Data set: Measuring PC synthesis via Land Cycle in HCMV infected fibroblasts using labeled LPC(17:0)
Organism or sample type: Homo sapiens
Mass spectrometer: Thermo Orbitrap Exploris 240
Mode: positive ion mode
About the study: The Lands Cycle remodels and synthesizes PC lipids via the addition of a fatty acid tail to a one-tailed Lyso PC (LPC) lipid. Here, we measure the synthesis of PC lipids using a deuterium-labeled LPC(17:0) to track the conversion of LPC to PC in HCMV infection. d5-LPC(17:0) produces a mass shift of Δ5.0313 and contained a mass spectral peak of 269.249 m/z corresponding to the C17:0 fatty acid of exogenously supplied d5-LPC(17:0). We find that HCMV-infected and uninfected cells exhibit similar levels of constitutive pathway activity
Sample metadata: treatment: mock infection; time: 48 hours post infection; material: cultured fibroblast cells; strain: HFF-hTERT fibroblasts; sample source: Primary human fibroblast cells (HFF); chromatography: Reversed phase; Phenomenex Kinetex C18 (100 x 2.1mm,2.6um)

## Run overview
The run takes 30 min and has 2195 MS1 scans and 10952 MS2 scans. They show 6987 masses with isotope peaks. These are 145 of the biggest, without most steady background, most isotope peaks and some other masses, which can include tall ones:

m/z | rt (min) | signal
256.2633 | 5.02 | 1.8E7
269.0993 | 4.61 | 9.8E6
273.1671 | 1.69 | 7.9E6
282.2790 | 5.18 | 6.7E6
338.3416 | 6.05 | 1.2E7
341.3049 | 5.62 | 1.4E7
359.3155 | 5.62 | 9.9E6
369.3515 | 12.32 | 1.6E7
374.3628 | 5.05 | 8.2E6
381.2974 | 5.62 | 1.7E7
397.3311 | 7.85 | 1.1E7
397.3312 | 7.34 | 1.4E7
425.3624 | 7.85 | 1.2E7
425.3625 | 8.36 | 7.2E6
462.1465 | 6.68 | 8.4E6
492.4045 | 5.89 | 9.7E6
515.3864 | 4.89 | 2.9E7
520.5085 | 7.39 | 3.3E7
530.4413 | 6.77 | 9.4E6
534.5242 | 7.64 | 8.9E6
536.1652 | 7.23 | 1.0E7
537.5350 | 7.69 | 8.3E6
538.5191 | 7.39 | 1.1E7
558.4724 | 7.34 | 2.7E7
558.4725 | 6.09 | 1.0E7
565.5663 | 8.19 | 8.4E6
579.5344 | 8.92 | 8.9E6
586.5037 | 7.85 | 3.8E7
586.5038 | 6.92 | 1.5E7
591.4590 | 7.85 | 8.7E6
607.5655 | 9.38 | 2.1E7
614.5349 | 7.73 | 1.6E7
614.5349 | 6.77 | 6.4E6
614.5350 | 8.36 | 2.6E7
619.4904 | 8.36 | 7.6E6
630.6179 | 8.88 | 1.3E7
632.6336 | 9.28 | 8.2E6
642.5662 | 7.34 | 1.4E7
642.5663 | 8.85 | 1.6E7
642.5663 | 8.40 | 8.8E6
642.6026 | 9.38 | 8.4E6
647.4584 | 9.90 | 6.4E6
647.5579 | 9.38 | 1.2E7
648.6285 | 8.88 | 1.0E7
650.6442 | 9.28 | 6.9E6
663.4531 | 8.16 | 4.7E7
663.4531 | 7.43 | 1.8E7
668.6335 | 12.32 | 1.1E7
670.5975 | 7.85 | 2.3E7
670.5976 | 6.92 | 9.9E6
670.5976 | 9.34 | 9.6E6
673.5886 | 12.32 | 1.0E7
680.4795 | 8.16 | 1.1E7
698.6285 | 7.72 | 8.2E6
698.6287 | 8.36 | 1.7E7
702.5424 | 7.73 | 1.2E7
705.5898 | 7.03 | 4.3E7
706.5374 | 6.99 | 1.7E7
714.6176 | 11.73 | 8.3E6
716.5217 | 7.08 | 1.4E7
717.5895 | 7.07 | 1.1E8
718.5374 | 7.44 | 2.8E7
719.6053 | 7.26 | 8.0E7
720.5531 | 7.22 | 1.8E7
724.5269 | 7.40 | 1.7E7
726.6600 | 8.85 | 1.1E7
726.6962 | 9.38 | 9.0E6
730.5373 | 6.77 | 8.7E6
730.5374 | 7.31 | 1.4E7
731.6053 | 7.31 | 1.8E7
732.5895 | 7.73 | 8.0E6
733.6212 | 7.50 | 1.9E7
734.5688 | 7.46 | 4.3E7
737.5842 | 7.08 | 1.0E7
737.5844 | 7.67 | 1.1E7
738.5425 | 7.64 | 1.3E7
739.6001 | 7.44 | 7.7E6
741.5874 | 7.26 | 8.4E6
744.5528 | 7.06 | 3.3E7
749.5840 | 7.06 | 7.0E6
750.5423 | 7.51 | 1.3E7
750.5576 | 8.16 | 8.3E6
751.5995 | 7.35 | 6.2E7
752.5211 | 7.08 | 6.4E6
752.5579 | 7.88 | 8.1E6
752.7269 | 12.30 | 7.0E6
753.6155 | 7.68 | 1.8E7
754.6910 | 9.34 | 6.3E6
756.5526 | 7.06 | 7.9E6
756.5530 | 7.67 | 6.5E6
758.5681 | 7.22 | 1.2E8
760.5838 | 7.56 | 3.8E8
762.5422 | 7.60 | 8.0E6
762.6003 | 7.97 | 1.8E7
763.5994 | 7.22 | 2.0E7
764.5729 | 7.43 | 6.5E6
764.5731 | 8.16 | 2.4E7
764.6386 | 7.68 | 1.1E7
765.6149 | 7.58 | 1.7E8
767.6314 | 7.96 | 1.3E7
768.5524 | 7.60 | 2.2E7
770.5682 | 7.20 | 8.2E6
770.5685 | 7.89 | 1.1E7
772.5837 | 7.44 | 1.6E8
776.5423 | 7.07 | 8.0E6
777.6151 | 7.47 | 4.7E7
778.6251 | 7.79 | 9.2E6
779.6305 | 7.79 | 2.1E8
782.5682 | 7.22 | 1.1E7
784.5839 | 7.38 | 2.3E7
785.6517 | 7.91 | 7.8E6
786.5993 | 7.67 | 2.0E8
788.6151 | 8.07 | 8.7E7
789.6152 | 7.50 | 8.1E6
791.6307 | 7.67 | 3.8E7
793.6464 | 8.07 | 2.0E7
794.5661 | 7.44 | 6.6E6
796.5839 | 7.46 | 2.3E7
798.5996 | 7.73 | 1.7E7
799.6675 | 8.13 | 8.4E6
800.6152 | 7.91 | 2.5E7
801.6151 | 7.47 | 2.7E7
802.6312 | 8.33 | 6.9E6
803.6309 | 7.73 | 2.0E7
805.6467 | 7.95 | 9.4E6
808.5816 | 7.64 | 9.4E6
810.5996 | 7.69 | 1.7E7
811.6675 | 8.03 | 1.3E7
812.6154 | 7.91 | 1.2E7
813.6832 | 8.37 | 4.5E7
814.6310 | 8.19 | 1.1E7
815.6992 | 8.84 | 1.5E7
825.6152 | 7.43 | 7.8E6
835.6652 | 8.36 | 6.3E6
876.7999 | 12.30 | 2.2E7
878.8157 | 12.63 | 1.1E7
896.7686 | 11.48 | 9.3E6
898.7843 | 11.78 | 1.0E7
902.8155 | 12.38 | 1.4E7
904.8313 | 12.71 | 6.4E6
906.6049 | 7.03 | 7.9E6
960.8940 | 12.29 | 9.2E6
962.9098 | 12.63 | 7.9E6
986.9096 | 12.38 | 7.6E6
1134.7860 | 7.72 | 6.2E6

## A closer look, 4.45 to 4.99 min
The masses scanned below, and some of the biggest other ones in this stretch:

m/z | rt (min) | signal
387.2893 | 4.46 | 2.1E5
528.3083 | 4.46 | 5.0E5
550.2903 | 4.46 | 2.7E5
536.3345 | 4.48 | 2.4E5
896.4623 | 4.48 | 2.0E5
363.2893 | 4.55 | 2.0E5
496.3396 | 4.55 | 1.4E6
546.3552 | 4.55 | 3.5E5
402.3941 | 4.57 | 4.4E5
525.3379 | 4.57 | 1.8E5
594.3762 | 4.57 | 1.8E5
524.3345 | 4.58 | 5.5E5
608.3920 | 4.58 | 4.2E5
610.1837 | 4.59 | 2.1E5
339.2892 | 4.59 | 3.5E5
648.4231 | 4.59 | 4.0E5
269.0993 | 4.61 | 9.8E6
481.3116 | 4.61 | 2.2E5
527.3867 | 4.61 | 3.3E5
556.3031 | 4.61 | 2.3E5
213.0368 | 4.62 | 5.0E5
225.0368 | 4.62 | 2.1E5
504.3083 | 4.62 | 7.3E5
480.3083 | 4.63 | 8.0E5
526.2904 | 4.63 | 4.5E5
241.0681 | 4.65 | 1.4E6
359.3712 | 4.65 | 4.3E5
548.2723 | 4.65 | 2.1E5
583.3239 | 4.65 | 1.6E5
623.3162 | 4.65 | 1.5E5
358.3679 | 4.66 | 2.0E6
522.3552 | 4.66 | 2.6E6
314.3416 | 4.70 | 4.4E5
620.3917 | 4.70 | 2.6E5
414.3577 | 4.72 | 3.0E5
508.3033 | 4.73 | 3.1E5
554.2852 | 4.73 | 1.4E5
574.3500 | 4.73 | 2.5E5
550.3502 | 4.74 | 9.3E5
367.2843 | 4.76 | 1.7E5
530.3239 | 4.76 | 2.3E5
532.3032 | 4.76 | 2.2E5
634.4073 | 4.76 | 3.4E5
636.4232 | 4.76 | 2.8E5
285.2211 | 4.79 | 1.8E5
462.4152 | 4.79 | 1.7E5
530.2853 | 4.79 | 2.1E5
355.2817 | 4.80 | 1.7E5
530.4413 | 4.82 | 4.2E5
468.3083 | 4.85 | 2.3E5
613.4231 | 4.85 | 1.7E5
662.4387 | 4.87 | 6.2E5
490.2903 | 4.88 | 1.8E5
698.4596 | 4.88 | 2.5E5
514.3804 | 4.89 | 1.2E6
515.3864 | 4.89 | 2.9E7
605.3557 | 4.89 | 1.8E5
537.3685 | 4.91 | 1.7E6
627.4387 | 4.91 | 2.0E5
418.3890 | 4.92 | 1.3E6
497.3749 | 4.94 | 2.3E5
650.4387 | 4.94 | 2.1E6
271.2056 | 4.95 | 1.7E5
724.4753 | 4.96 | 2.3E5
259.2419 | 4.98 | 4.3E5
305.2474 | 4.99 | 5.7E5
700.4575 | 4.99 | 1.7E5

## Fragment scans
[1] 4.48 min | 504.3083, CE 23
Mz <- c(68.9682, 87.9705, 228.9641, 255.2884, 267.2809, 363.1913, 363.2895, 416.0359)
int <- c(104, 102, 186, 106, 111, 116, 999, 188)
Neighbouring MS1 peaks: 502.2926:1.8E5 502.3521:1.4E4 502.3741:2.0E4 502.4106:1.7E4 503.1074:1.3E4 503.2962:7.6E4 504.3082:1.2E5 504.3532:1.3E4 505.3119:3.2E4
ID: Fragments are those of a lysophosphatidylethanolamine. Mass fits LPE 20:3, C25H46NO7P, as [M+H]+.
Fragment ions:
m/z 363.2895 C23H39O3+

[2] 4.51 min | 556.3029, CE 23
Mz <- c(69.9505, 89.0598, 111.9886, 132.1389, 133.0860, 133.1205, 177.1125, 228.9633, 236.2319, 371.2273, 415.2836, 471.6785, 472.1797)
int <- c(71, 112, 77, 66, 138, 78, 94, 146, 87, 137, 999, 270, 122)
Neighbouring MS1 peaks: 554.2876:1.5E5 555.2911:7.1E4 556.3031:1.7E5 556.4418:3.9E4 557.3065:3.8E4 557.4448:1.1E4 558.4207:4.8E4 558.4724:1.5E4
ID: Tentative composition C28H47NO8P+. Estimated probability 0.75. Class: Glycerophospholipids.
Fragment ions:
m/z 132.1389 C7H18NO+
m/z 415.2836 C26H39O4+

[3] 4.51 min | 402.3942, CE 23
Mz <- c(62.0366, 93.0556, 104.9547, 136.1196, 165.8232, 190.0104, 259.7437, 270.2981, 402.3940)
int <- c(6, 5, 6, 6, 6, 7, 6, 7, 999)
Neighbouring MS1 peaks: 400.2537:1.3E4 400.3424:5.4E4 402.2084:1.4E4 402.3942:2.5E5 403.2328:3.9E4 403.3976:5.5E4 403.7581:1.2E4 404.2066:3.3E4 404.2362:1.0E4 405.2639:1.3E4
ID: Tentative composition C24H52NO3+. This scan alone may not settle the call.

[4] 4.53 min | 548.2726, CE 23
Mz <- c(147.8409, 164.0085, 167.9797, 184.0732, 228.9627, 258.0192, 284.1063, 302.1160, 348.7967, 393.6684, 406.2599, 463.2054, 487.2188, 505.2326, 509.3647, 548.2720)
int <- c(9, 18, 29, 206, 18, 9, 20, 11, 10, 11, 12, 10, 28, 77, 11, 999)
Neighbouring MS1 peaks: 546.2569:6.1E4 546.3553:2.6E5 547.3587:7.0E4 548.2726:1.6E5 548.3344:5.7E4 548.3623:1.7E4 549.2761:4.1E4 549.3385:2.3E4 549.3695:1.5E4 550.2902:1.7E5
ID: Elutes with scan 1, and the two masses fit one molecule, C25H46NO7P, as [M+H]+ there and [M+2Na-H]+ here. Without that clue: Ion formula C27H44NNaO7P+; adduct and structure open. Estimated probability 0.94. Class: Glycerophospholipids. This scan alone may not settle the call.
Fragment ions:
m/z 164.0085 C2H8NNaO4P+
m/z 284.1063 C20H14NO+
m/z 302.1160 C13H21NO5P+
m/z 505.2326 C25H39NaO7P+ (loss of C2H5N)
m/z 548.2720 precursor

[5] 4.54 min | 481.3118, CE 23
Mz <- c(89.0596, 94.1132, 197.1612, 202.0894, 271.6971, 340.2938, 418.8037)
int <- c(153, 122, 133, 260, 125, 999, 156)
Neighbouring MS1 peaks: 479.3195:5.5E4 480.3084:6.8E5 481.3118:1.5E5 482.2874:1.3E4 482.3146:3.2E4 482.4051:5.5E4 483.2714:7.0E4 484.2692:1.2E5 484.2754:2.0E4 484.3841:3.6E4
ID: Ion formula C23H47NO7P+; adduct and structure open. The selected precursor is its M+1 isotope peak.

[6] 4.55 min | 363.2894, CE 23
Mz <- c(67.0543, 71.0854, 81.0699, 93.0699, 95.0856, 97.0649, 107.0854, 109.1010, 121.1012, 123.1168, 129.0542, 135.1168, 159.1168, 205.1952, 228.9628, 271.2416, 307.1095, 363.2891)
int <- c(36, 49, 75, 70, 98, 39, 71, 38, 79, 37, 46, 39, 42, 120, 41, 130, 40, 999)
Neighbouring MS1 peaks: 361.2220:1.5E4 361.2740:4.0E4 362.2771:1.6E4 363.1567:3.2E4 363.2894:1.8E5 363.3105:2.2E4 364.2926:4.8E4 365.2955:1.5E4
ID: Tentative composition C23H39O3+. May be an in-source fragment. Estimated probability 0.83.
Fragment ions:
m/z 67.0543 C5H7+
m/z 71.0854 C5H11+
m/z 81.0699 C6H9+
m/z 93.0699 C7H9+
m/z 95.0856 C7H11+
m/z 97.0649 C6H9O+
m/z 107.0854 C8H11+
m/z 109.1010 C8H13+
m/z 121.1012 C9H13+
m/z 123.1168 C9H15+
m/z 129.0542 C6H9O3+
m/z 135.1168 C10H15+
m/z 159.1168 C12H15+
m/z 205.1952 C15H25+
m/z 271.2416 C20H31+ (loss of C3H8O3)
m/z 363.2891 precursor

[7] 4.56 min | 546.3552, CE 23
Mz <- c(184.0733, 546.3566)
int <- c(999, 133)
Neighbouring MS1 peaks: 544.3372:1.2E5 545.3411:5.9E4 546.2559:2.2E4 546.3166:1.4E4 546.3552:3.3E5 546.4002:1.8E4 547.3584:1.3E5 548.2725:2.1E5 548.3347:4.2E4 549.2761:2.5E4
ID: Likely formula C28H52NO7P ([M+H]+, ion C28H53NO7P+). Estimated probability 0.81.
Fragment ions:
m/z 184.0733 C5H15NO4P+
m/z 546.3566 precursor

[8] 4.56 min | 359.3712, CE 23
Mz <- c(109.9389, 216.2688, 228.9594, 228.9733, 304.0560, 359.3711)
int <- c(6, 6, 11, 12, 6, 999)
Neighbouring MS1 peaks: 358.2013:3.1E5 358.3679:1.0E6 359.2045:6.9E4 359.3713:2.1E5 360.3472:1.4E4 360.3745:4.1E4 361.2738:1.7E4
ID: Tentative composition C22H48NO2+. The selected precursor is its M+1 isotope peak.

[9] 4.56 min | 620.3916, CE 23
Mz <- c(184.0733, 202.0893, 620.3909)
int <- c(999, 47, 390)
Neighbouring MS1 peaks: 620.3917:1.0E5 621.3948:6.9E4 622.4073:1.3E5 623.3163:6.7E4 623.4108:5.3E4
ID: Tentative composition C31H59NO9P+. Estimated probability 0.79. Class: Glycerophospholipids.
Fragment ions:
m/z 184.0733 C5H15NO4P+
m/z 620.3909 precursor

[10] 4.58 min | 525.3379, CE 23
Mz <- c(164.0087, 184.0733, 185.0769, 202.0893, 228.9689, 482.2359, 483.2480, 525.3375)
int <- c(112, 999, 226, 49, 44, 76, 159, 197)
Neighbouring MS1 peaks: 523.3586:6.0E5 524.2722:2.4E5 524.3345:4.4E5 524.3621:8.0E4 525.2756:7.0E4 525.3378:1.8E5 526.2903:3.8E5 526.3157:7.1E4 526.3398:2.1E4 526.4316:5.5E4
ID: Tentative composition C25H51NO8P+. The selected precursor is its M+1 isotope peak. Estimated probability 0.80.

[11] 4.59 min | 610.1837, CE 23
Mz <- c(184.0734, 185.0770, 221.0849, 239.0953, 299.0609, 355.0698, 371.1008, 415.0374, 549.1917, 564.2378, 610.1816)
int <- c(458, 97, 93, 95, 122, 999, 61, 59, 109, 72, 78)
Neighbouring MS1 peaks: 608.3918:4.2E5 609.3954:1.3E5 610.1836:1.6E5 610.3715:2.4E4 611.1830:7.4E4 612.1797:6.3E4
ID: Reads as siloxane background ion. This scan alone may not settle the call. Estimated probability 0.93.

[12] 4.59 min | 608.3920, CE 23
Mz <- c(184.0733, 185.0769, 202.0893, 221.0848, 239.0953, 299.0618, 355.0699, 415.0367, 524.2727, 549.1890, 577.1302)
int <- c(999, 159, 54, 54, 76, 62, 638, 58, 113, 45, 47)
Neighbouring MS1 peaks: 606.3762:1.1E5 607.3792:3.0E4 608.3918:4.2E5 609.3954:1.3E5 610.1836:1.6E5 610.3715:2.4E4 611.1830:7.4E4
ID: Reads as siloxane background ion. Estimated probability 0.95.

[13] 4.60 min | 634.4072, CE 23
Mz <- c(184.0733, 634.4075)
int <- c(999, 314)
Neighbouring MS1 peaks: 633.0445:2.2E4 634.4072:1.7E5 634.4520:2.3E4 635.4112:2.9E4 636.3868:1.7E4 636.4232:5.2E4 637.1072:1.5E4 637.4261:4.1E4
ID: Tentatively the lipid PS 26:0 (C32H62NO10P, [M+H-H2O]+). Estimated probability 0.58.
Fragment ions:
m/z 184.0733 C5H15NO4P+
m/z 634.4075 precursor

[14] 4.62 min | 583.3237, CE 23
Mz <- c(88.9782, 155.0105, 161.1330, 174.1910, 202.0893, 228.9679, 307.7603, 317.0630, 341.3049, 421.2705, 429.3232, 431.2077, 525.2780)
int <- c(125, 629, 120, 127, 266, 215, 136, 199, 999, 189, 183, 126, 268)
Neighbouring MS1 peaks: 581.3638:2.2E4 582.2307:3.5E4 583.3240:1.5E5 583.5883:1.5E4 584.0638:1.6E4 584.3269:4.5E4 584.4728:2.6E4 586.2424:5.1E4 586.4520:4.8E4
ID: Tentatively the lipid LPI 18:0 (C27H53O12P, [M+H-H2O]+). Estimated probability 0.60.
Fragment ions:
m/z 155.0105 C3H8O5P+
m/z 161.1330 C12H17+
m/z 317.0630 C9H18O10P+
m/z 341.3049 C21H41O3+
m/z 421.2705 C21H42O6P+

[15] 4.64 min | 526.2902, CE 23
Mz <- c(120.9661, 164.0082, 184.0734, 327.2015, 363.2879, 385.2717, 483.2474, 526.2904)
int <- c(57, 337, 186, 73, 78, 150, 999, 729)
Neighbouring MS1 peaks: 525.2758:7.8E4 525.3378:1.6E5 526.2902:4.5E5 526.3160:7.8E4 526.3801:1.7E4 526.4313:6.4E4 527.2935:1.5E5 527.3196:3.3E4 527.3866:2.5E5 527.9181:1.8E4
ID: Appears at about the same time as scan 1, and the two masses fit one molecule, C25H46NO7P, as [M+H]+ there and [M+Na]+ here. The ion is then C25H46NNaO7P+.
Fragment ions:
m/z 164.0082 C2H8NNaO4P+
m/z 363.2879 C21H40NaO3+
m/z 483.2474 C23H41NaO7P+ (loss of C2H5N)
m/z 526.2904 precursor

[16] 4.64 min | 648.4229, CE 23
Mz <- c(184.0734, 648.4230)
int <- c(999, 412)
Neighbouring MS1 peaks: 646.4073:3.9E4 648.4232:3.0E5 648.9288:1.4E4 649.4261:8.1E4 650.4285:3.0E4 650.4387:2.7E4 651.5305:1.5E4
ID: Tentatively the lipid PS O-27:2 (C33H62NO9P, [M+H]+). Estimated probability 0.54.
Fragment ions:
m/z 184.0734 C5H15NO4P+
m/z 648.4230 precursor

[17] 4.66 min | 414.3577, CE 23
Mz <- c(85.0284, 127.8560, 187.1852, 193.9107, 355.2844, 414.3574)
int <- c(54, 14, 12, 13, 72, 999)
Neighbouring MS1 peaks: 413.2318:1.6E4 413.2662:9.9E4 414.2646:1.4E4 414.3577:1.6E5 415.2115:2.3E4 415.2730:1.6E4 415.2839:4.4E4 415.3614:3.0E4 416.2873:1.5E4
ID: Ion formula C24H48NO4+; adduct and structure open. Estimated probability 0.97. Class: Fatty Acyls.
Fragment ions:
m/z 85.0284 C4H5O2+
m/z 355.2844 C21H39O4+ (loss of C3H9N)
m/z 414.3574 precursor

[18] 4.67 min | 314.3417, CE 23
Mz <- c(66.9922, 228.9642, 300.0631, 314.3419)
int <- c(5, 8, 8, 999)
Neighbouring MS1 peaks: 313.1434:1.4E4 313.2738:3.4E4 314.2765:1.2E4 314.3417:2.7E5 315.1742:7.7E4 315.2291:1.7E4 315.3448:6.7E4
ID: Ion formula C20H44NO+; adduct and structure open. This scan alone may not settle the call.

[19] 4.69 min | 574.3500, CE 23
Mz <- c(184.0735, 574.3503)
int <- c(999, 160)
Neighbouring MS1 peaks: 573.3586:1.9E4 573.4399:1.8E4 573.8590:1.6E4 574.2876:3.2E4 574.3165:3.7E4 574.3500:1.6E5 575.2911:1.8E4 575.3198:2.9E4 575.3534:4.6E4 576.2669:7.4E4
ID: Tentative composition C29H53NO8P+.
Fragment ions:
m/z 184.0735 C5H15NO4P+
m/z 574.3503 precursor

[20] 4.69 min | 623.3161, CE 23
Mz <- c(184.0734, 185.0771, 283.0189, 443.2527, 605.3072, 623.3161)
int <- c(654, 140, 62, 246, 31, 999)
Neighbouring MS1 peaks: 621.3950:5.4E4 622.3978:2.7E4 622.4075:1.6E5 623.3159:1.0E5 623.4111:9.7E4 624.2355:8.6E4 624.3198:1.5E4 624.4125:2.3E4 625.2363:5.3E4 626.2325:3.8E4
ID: Formula candidates: C23H53N4O11P2+ 0.35. Mass differences fit C6H12O6 to 443.2527.

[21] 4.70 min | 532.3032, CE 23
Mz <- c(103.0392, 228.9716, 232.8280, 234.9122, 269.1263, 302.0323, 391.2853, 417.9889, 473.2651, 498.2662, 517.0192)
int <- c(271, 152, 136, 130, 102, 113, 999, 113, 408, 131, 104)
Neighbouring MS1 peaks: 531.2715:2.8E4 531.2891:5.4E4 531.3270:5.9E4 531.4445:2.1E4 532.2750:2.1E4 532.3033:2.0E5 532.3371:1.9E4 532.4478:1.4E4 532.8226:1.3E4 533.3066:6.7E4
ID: Tentative composition C26H47NO8P+. Estimated probability 0.83. Class: Glycerophospholipids.
Fragment ions:
m/z 103.0392 C4H7O3+
m/z 269.1263 C13H19NO5+•
m/z 391.2853 C24H39O4+
m/z 473.2651 C24H42O7P+ (loss of C2H5NO)

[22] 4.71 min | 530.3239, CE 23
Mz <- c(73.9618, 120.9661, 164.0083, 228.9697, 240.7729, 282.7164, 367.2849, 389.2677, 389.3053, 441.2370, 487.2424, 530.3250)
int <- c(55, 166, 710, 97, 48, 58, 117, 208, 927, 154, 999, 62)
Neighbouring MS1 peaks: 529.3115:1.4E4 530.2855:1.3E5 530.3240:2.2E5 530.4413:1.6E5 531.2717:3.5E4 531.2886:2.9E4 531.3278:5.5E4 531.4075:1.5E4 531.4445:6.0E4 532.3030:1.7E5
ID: Tentative composition C27H49NO7P+. The spectrum may be mixed.

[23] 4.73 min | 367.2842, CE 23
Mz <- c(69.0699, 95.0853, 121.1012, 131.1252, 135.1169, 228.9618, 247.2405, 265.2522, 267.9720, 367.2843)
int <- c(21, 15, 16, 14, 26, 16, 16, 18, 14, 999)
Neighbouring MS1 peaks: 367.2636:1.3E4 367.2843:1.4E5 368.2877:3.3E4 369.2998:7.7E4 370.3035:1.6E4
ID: Tentative composition C22H39O4+. Estimated probability 0.73.
Structure candidates for C22H38O4 [M+H]+, most likely first:
plakortide H, CCC=CC(CC)CC(C)=CC1(CC)CC(CC)C(CC(=O)OC)OO1 20%
(2-ethenoxy-2-oxoethyl) (Z)-octadec-9-enoate, C=COC(=O)COC(=O)CCCCCCCC=CCCCCCCCC 6%
not listed 74%
Fragment ions:
m/z 69.0699 C5H9+
m/z 95.0853 C7H11+
m/z 121.1012 C9H13+
m/z 135.1169 C10H15+
m/z 265.2522 C18H33O+
m/z 367.2843 precursor

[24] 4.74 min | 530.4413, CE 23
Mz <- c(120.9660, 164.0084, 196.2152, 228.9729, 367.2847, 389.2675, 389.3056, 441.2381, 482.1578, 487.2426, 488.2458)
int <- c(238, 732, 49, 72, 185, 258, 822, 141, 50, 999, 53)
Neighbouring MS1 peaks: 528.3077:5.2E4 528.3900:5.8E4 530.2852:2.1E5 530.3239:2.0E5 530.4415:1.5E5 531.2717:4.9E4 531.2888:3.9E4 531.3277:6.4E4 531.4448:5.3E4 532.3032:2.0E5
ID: Tentative composition C30H60NO6+. This scan alone may not settle the call. Some main peaks are unassigned, so the spectrum may be mixed. The spectrum may be mixed.

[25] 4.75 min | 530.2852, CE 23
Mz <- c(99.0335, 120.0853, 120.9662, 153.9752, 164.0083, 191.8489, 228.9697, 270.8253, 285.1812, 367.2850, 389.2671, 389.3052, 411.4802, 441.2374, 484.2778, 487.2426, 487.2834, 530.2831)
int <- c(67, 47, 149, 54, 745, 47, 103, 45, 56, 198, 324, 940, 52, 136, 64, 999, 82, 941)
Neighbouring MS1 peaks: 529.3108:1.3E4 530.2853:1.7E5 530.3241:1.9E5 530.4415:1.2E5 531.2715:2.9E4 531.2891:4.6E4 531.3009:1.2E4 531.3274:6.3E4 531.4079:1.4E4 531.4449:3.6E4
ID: Likely formula C24H46NO8P ([M+Na]+, ion C24H46NNaO8P+). Estimated probability 0.78. Class: Glycerophospholipids. The spectrum may be mixed.
Fragment ions:
m/z 153.9752 C3HNNaO5+
m/z 164.0083 C2H8NNaO4P+
m/z 367.2850 C22H39O4+
m/z 389.2671 C22H38NaO4+
m/z 441.2374 C21H39NaO6P+ (loss of C3H7NO2)
m/z 487.2426 C22H41NaO8P+ (loss of C2H5N)
m/z 530.2831 precursor

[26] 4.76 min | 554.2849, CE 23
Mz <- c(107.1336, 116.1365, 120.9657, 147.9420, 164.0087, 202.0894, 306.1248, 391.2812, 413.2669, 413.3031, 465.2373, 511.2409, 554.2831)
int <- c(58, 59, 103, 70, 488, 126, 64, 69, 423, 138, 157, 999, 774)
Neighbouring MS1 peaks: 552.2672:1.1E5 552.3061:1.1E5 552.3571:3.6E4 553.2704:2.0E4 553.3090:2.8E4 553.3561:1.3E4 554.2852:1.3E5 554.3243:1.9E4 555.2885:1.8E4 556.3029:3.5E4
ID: Likely formula C26H46NO8P ([M+Na]+, ion C26H46NNaO8P+).

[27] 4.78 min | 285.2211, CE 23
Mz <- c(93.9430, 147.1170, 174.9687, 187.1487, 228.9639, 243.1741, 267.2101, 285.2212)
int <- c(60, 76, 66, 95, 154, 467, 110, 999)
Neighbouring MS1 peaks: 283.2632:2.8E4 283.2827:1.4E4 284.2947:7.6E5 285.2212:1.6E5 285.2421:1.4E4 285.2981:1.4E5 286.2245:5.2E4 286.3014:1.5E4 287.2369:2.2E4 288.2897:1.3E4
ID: Tentatively CC1=CC(=O)CC2C1(C)CCC(C)C2(C)CCC(C)CC(=O)O (C20H32O3, [M+H-2H2O]+). Estimated probability 0.59. Class: Prenol lipids. The spectrum may be mixed.
Structure candidates, most likely first:
CC1=CC(=O)CC2C1(C)CCC(C)C2(C)CCC(C)CC(=O)O as [M+H-2H2O]+ 59%
Dehydroabietal, CC(C)c1ccc2c(c1)CCC1C(C)(C=O)CCCC21C as [M+H]+ 9%
not listed 32%
Fragment ions:
m/z 147.1170 C11H15+
m/z 187.1487 C14H19+ (loss of C6H10O)
m/z 243.1741 C17H23O+ (loss of C3H6)
m/z 267.2101 C20H27+ (loss of H2O)
m/z 285.2212 precursor

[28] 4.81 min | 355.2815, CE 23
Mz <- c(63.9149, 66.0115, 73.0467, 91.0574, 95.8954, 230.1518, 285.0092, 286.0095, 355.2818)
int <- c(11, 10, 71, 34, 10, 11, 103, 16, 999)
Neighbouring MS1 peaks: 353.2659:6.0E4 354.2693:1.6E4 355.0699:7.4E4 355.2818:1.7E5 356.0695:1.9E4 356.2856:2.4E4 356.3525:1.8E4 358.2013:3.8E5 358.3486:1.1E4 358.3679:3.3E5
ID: Reads as siloxane background ion. Estimated probability 0.95.

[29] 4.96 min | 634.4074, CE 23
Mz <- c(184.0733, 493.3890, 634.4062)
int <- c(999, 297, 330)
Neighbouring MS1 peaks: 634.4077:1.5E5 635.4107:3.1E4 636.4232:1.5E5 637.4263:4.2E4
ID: Ion formula C32H61NO9P+; adduct and structure open. Estimated probability 0.98.
Fragment ions:
m/z 184.0733 C5H15NO4P+
m/z 493.3890 C30H53O5+
m/z 634.4062 precursor

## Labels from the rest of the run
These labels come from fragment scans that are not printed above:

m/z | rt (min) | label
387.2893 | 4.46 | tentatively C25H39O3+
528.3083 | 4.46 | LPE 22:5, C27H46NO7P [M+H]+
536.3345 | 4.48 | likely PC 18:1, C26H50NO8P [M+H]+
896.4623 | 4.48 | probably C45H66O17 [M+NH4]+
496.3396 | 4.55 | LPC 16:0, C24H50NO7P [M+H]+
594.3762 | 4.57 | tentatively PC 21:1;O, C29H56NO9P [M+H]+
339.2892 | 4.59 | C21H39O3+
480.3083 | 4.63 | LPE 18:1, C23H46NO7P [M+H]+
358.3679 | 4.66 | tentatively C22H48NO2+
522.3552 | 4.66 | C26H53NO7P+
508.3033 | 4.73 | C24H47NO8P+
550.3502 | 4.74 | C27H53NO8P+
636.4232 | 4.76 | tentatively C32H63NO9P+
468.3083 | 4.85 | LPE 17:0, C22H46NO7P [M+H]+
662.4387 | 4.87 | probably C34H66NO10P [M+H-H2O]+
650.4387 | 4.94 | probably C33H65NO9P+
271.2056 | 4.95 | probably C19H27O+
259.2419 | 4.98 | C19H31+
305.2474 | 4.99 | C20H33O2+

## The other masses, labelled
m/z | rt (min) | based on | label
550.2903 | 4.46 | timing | probably [M+Na]+ of the molecule that gives 528.3083 (LPE 22:5)
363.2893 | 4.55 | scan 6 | tentatively C23H39O3+
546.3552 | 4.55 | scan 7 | probably C28H52NO7P [M+H]+
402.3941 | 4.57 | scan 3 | tentatively C24H52NO3+
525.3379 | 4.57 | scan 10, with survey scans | probably an isotope peak of 524.3345
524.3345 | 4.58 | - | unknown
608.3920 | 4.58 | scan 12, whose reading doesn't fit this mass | unknown
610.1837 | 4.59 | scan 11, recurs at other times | probably a siloxane background ion (perhaps background, or a peak's tail)
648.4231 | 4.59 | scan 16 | tentatively PS O-27:2, C33H62NO9P [M+H]+
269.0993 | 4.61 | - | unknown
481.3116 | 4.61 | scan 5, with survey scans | probably an isotope peak of 480.3083
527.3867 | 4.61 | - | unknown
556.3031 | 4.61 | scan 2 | tentatively C28H47NO8P+
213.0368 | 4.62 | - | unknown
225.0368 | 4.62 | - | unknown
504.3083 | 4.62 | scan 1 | LPE 20:3, C25H46NO7P [M+H]+
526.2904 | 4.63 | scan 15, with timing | probably [M+Na]+ of the molecule that gives 504.3083 (LPE 20:3)
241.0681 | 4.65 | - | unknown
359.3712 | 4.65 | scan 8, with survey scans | probably an isotope peak of 358.3679
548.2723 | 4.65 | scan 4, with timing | probably C27H44NNaO7P+, though it may just be [M+2Na-H]+ of the molecule that gives 504.3083 (LPE 20:3)
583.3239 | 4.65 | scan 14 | tentatively LPI 18:0, C27H53O12P [M+H-H2O]+
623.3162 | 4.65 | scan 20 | unknown
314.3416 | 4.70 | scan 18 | probably C20H44NO+
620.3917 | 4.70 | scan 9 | tentatively C31H59NO9P+
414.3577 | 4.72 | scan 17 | C24H48NO4+
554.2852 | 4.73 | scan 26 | probably C26H46NO8P [M+Na]+
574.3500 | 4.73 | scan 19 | tentatively C29H53NO8P+
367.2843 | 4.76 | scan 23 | tentatively C22H39O4+
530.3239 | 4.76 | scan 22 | tentatively C27H49NO7P+ (the spectrum may be mixed)
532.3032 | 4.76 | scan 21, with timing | probably [M+H]+ of the molecule that gives 554.2852 (C26H46NO8P)
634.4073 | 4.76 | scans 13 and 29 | tentatively PS 26:0, C32H62NO10P [M+H-H2O]+
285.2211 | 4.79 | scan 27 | tentatively CC1=CC(=O)CC2C1(C)CCC(C)C2(C)CCC(C)CC(=O)O, C20H32O3 [M+H-2H2O]+ (the spectrum may be mixed)
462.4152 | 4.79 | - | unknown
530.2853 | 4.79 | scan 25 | probably C24H46NO8P [M+Na]+ (the spectrum may be mixed)
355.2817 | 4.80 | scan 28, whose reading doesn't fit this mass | unknown
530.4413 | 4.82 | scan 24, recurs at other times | tentatively C30H60NO6+ (the spectrum may be mixed) (perhaps background, or a peak's tail)
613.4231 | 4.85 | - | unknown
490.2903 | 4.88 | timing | probably [M+Na]+ of the molecule that gives 468.3083 (LPE 17:0)
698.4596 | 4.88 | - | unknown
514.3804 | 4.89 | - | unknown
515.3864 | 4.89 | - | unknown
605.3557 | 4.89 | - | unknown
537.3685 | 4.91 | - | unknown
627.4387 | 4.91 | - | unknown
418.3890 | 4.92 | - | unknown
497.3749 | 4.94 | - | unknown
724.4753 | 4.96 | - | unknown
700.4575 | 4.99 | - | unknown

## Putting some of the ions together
- At 4.46 min, 2 masses probably come from one molecule, LPE 22:5 (C27H46NO7P): 528.3083 [M+H]+ and 550.2903 [M+Na]+.
- At 4.62 min, 2 masses probably come from one molecule, LPE 20:3 (C25H46NO7P): 504.3083 [M+H]+ and 526.2904 [M+Na]+.
- At 4.73 min, 2 masses probably come from one molecule, C26H46NO8P: 554.2852 [M+Na]+ and 532.3032 [M+H]+.
- At 4.85 min, 2 masses probably come from one molecule, LPE 17:0 (C22H46NO7P): 468.3083 [M+H]+ and 490.2903 [M+Na]+.